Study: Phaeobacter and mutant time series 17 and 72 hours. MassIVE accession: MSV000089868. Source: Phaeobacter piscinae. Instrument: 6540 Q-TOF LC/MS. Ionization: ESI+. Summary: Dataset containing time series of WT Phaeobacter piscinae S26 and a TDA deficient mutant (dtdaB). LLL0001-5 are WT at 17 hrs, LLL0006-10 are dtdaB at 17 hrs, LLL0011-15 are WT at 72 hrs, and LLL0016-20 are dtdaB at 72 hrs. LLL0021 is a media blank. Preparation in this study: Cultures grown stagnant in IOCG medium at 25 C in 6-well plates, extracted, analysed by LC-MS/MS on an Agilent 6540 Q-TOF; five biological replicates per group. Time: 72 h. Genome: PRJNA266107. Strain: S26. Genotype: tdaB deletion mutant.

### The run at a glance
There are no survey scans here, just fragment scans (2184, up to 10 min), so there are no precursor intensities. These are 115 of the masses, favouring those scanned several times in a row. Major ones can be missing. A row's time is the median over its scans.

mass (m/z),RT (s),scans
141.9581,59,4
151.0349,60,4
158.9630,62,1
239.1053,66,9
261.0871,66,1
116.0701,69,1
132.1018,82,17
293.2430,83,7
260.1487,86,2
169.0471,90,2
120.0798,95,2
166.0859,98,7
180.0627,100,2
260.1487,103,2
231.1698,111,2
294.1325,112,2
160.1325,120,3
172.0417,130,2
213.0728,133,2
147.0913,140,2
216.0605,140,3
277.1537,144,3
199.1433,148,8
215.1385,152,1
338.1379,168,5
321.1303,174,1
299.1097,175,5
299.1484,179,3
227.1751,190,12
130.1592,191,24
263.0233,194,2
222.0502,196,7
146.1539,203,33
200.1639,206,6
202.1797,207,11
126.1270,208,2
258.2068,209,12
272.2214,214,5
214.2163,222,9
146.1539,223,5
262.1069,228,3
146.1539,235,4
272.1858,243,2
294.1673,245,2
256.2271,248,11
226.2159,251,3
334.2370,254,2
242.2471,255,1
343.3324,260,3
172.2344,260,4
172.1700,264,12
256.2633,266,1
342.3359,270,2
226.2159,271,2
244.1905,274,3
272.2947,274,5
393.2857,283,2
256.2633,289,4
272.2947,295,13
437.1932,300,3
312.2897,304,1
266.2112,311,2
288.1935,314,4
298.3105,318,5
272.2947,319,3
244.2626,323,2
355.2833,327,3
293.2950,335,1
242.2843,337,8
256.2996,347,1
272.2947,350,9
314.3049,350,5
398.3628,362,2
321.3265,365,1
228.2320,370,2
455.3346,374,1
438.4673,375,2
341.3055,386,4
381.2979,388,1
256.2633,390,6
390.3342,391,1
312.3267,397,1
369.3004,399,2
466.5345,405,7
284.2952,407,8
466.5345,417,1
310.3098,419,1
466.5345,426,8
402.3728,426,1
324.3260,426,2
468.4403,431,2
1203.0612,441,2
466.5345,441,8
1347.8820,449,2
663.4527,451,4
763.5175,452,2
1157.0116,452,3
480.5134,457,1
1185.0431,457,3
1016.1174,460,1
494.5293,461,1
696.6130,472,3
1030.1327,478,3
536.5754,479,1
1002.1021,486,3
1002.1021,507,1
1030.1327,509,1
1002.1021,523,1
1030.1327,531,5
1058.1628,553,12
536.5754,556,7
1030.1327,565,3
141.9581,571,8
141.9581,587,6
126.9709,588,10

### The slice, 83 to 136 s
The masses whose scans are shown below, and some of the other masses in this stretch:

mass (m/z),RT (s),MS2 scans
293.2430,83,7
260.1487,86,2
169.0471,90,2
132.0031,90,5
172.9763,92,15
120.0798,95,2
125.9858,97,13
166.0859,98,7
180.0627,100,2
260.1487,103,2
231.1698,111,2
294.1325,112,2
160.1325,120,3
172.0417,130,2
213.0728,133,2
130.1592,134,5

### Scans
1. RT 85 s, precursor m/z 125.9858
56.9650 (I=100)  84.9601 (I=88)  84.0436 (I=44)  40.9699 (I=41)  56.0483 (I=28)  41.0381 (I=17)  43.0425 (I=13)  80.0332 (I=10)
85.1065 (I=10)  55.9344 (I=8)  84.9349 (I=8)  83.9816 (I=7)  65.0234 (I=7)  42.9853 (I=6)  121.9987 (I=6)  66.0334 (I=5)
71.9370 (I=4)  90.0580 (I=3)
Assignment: Reads as inorganic or metal-containing ion. A better scan would help confirm this.

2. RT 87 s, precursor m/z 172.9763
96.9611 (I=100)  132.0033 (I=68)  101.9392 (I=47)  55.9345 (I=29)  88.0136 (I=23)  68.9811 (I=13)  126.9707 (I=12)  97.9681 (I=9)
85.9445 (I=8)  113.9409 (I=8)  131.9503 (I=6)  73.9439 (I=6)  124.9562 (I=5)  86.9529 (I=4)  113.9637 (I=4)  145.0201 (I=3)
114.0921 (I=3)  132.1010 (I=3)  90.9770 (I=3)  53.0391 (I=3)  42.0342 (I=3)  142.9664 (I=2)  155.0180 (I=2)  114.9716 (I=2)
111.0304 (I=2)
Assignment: Reads as inorganic or metal-containing ion.

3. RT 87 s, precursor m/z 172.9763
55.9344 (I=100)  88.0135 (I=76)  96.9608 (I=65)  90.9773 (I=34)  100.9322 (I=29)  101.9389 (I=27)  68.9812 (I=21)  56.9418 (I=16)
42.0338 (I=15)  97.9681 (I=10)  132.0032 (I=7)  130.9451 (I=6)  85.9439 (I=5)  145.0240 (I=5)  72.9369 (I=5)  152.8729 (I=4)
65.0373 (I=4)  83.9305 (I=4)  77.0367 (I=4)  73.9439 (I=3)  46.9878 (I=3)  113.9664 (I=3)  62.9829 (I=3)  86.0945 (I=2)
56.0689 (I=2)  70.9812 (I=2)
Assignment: Reads as inorganic or metal-containing ion.

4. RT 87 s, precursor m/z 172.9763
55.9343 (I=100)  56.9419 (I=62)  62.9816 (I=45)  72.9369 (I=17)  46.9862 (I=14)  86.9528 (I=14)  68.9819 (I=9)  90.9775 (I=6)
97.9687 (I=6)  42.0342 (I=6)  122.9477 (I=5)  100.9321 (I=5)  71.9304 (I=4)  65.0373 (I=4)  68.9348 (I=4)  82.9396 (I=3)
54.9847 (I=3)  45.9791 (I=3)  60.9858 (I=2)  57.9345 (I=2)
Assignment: Reads as inorganic or metal-containing ion.

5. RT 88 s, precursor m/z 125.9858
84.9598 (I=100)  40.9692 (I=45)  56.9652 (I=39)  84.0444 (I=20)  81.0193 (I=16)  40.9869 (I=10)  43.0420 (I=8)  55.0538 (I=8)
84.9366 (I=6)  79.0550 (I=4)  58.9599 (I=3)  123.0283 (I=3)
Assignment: Reads as inorganic or metal-containing ion.

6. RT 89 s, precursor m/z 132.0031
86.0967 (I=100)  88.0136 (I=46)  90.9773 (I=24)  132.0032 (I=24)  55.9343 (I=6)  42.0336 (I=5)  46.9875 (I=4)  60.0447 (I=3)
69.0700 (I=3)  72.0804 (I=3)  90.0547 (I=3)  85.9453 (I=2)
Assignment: Probably not a sample metabolite as such: salt cluster ion, C3H4NO2Na2+. A better scan would help confirm this.

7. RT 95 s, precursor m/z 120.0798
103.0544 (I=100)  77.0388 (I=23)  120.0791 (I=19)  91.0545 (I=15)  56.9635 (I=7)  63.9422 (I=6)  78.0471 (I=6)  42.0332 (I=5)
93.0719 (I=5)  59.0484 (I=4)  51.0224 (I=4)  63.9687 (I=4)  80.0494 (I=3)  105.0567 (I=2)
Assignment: The ion is C8H10N+.
Annotated peaks:
42.0332 = C2H4N+ loss of C6H6
51.0224 = C4H3+ loss of C4H7N
77.0388 = C6H5+ loss of C2H5N
91.0545 = C7H7+ loss of CH3N
103.0544 = C8H7+ loss of NH3

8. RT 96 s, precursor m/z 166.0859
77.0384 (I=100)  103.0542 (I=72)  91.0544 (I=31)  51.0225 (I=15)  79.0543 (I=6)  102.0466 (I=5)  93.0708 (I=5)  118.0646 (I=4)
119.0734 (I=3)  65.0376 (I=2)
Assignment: Putatively Phenylalanine (C9H11NO2, [M+H]+): NC(Cc1ccccc1)C(=O)O.
Annotated peaks:
51.0225 = C4H3+
65.0376 = C5H5+
77.0384 = C6H5+ phenyl
79.0543 = C6H7+ (*c1ccccc1)
91.0544 = C7H7+ benzyl/tropylium
93.0708 = C7H9+ (*Cc1ccccc1)
103.0542 = C8H7+ loss of CH5NO2
118.0646 = C8H8N+ loss of CH4O2

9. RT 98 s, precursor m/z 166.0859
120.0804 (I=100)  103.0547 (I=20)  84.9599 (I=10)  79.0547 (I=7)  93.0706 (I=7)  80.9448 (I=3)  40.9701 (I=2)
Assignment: C9H11NO2, seen as [M+H]+; assigned to Phenylalanine, NC(Cc1ccccc1)C(=O)O.
Chance of each structure for C9H11NO2 [M+H]+:
Phenylalanine, NC(Cc1ccccc1)C(=O)O: 0.94
something else: 0.06
Annotated peaks:
79.0547 = C6H7+ (*c1ccccc1)
93.0706 = C7H9+ (*Cc1ccccc1)
103.0547 = C8H7+ loss of CH5NO2
120.0804 = C8H10N+ phenylalanine immonium

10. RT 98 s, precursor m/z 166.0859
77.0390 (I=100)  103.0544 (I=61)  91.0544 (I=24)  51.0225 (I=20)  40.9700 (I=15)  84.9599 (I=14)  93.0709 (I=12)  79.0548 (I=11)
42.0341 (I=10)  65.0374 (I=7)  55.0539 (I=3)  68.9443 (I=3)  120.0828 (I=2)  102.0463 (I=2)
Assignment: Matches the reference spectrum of Phenylalanine. Formula C9H11NO2, ion [M+H]+, structure c1(CC(N)C(=O)O)ccccc1.
Annotated peaks:
42.0341 = C2H4N+
51.0225 = C4H3+
65.0374 = C5H5+
77.0390 = C6H5+ phenyl
79.0548 = C6H7+ (*c1ccccc1)
91.0544 = C7H7+ benzyl/tropylium
93.0709 = C7H9+ (*Cc1ccccc1)
103.0544 = C8H7+ loss of CH5NO2

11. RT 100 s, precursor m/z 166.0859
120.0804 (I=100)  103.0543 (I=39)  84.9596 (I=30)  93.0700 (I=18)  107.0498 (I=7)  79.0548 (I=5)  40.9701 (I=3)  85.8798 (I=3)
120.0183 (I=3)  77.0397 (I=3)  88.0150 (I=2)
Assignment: Neutral formula C9H11NO2 ([M+H]+); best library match Phenylalanine, SMILES c1ccccc1CC(N)C(=O)O.
Annotated peaks:
79.0548 = C6H7+ (*c1ccccc1)
93.0700 = C7H9+ (*Cc1ccccc1)
103.0543 = C8H7+ loss of CH5NO2
107.0498 = C7H7O+ loss of C2H5NO
120.0804 = C8H10N+ phenylalanine immonium

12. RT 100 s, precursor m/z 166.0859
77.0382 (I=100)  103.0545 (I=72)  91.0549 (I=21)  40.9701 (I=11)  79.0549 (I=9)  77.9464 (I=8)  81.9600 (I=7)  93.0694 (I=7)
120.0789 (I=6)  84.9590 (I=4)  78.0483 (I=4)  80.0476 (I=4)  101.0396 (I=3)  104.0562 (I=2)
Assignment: [M+H]+ of C9H11NO2. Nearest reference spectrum Phenylalanine, NC(Cc1ccccc1)C(=O)O; the fit is partial, so an isomer is as likely.
Annotated peaks:
77.0382 = C6H5+ loss of C3H7NO2
79.0549 = C6H7+ loss of C3H5NO2
91.0549 = C7H7+ loss of C2H5NO2
93.0694 = C7H9+ loss of C2H3NO2
103.0545 = C8H7+ loss of CH5NO2

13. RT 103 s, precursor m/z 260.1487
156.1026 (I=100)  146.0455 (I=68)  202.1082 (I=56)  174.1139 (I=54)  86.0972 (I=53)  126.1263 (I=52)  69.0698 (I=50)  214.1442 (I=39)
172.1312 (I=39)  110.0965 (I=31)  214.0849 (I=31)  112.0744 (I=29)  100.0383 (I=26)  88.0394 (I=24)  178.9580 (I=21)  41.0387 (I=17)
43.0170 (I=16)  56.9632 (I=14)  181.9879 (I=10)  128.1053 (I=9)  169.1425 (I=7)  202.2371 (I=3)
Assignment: Likely formula C12H21NO5 ([M+H]+, ion C12H22NO5+).
Annotated peaks:
41.0387 = C3H5+
43.0170 = C2H3O+
69.0698 = C5H9+
86.0972 = C5H12N+
88.0394 = C3H6NO2+
100.0383 = C4H6NO2+
110.0965 = C7H12N+
146.0455 = C5H8NO4+
156.1026 = C8H14NO2+
202.1082 = C9H16NO4+ loss of C3H6O
214.1442 = C11H20NO3+ loss of CH2O2

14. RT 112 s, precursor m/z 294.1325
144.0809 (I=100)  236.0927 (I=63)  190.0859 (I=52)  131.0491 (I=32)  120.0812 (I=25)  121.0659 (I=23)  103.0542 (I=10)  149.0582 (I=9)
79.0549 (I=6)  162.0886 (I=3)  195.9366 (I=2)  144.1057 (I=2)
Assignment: Likely formula C15H19NO5 ([M+H]+, ion C15H20NO5+).
Annotated peaks:
79.0549 = C6H7+
103.0542 = C8H7+
120.0812 = C8H10N+
131.0491 = C9H7O+
144.0809 = C10H10N+
190.0859 = C11H12NO2+
236.0927 = C12H14NO4+ loss of C3H6O

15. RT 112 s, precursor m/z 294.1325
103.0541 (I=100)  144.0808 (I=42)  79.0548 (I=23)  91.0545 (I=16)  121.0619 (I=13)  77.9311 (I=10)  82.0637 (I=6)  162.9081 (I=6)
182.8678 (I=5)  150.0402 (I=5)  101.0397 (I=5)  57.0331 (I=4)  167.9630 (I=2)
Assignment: Likely formula C15H19NO5 ([M+H]+, ion C15H20NO5+). Likely class: Carboxylic acids and derivatives.
Annotated peaks:
79.0548 = C6H7+
91.0545 = C7H7+
103.0541 = C8H7+
144.0808 = C10H10N+
150.0402 = C4H8NO5+

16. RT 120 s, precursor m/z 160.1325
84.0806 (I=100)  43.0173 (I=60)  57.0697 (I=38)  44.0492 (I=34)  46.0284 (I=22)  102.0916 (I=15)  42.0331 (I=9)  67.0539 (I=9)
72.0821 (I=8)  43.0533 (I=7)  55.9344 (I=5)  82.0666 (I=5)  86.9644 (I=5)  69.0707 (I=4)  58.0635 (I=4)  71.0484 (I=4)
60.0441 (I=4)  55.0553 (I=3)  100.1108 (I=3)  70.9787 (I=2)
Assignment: The ion is C8H18NO2+.
Annotated peaks:
42.0331 = C2H4N+
43.0173 = C2H3O+
43.0533 = C3H7+
44.0492 = C2H6N+
46.0284 = CH4NO+
57.0697 = C4H9+
67.0539 = C5H7+
69.0707 = C5H9+ loss of C3H9NO2
71.0484 = C4H7O+ loss of C4H11NO
84.0806 = C5H10N+ loss of C3H8O2
102.0916 = C5H12NO+ loss of C3H6O

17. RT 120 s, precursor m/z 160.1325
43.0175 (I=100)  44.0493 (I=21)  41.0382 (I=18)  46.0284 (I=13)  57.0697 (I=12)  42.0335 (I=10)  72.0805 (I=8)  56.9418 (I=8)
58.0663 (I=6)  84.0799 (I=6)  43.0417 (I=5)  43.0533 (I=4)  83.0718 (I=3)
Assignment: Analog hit: 2-(Diethylamino)ethyl acrylate | C=CC(=O)OCCN(CC)CC | [M+H]+ | delta -12.0000 | -C. Likely C8H17NO2, observed as [M+H]+. The link is tentative.
Annotated peaks:
41.0382 = C3H5+
42.0335 = C2H4N+
43.0175 = C2H3O+
44.0493 = C2H6N+
72.0805 = C4H10N+ loss of C4H8O2

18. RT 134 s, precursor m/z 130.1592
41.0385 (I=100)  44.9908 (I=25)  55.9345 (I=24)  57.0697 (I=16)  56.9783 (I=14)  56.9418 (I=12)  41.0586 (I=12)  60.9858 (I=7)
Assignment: The ion is C8H20N+. Likely class: Organonitrogen compounds.
Annotated peaks:
41.0385 = C3H5+
57.0697 = C4H9+ loss of C4H11N

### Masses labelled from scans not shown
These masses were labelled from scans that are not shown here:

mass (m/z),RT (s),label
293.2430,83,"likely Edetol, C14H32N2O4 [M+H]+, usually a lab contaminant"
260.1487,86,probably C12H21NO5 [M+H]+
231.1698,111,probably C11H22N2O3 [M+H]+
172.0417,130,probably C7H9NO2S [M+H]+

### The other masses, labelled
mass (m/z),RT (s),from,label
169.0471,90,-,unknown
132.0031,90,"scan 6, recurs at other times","probably a salt cluster ion (perhaps background, or a peak's tail)"
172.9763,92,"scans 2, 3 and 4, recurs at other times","probably an inorganic or metal-containing ion (perhaps background, or a peak's tail)"
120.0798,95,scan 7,C8H10N+
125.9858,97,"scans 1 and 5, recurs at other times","probably an inorganic or metal-containing ion (perhaps background, or a peak's tail)"
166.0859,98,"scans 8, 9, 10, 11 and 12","putatively Phenylalanine, C9H11NO2 [M+H]+"
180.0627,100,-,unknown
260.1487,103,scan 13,probably C12H21NO5 [M+H]+
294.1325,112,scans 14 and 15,probably C15H19NO5 [M+H]+
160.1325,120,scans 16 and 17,probably C8H17NO2 [M+H]+
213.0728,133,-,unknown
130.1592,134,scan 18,C8H20N+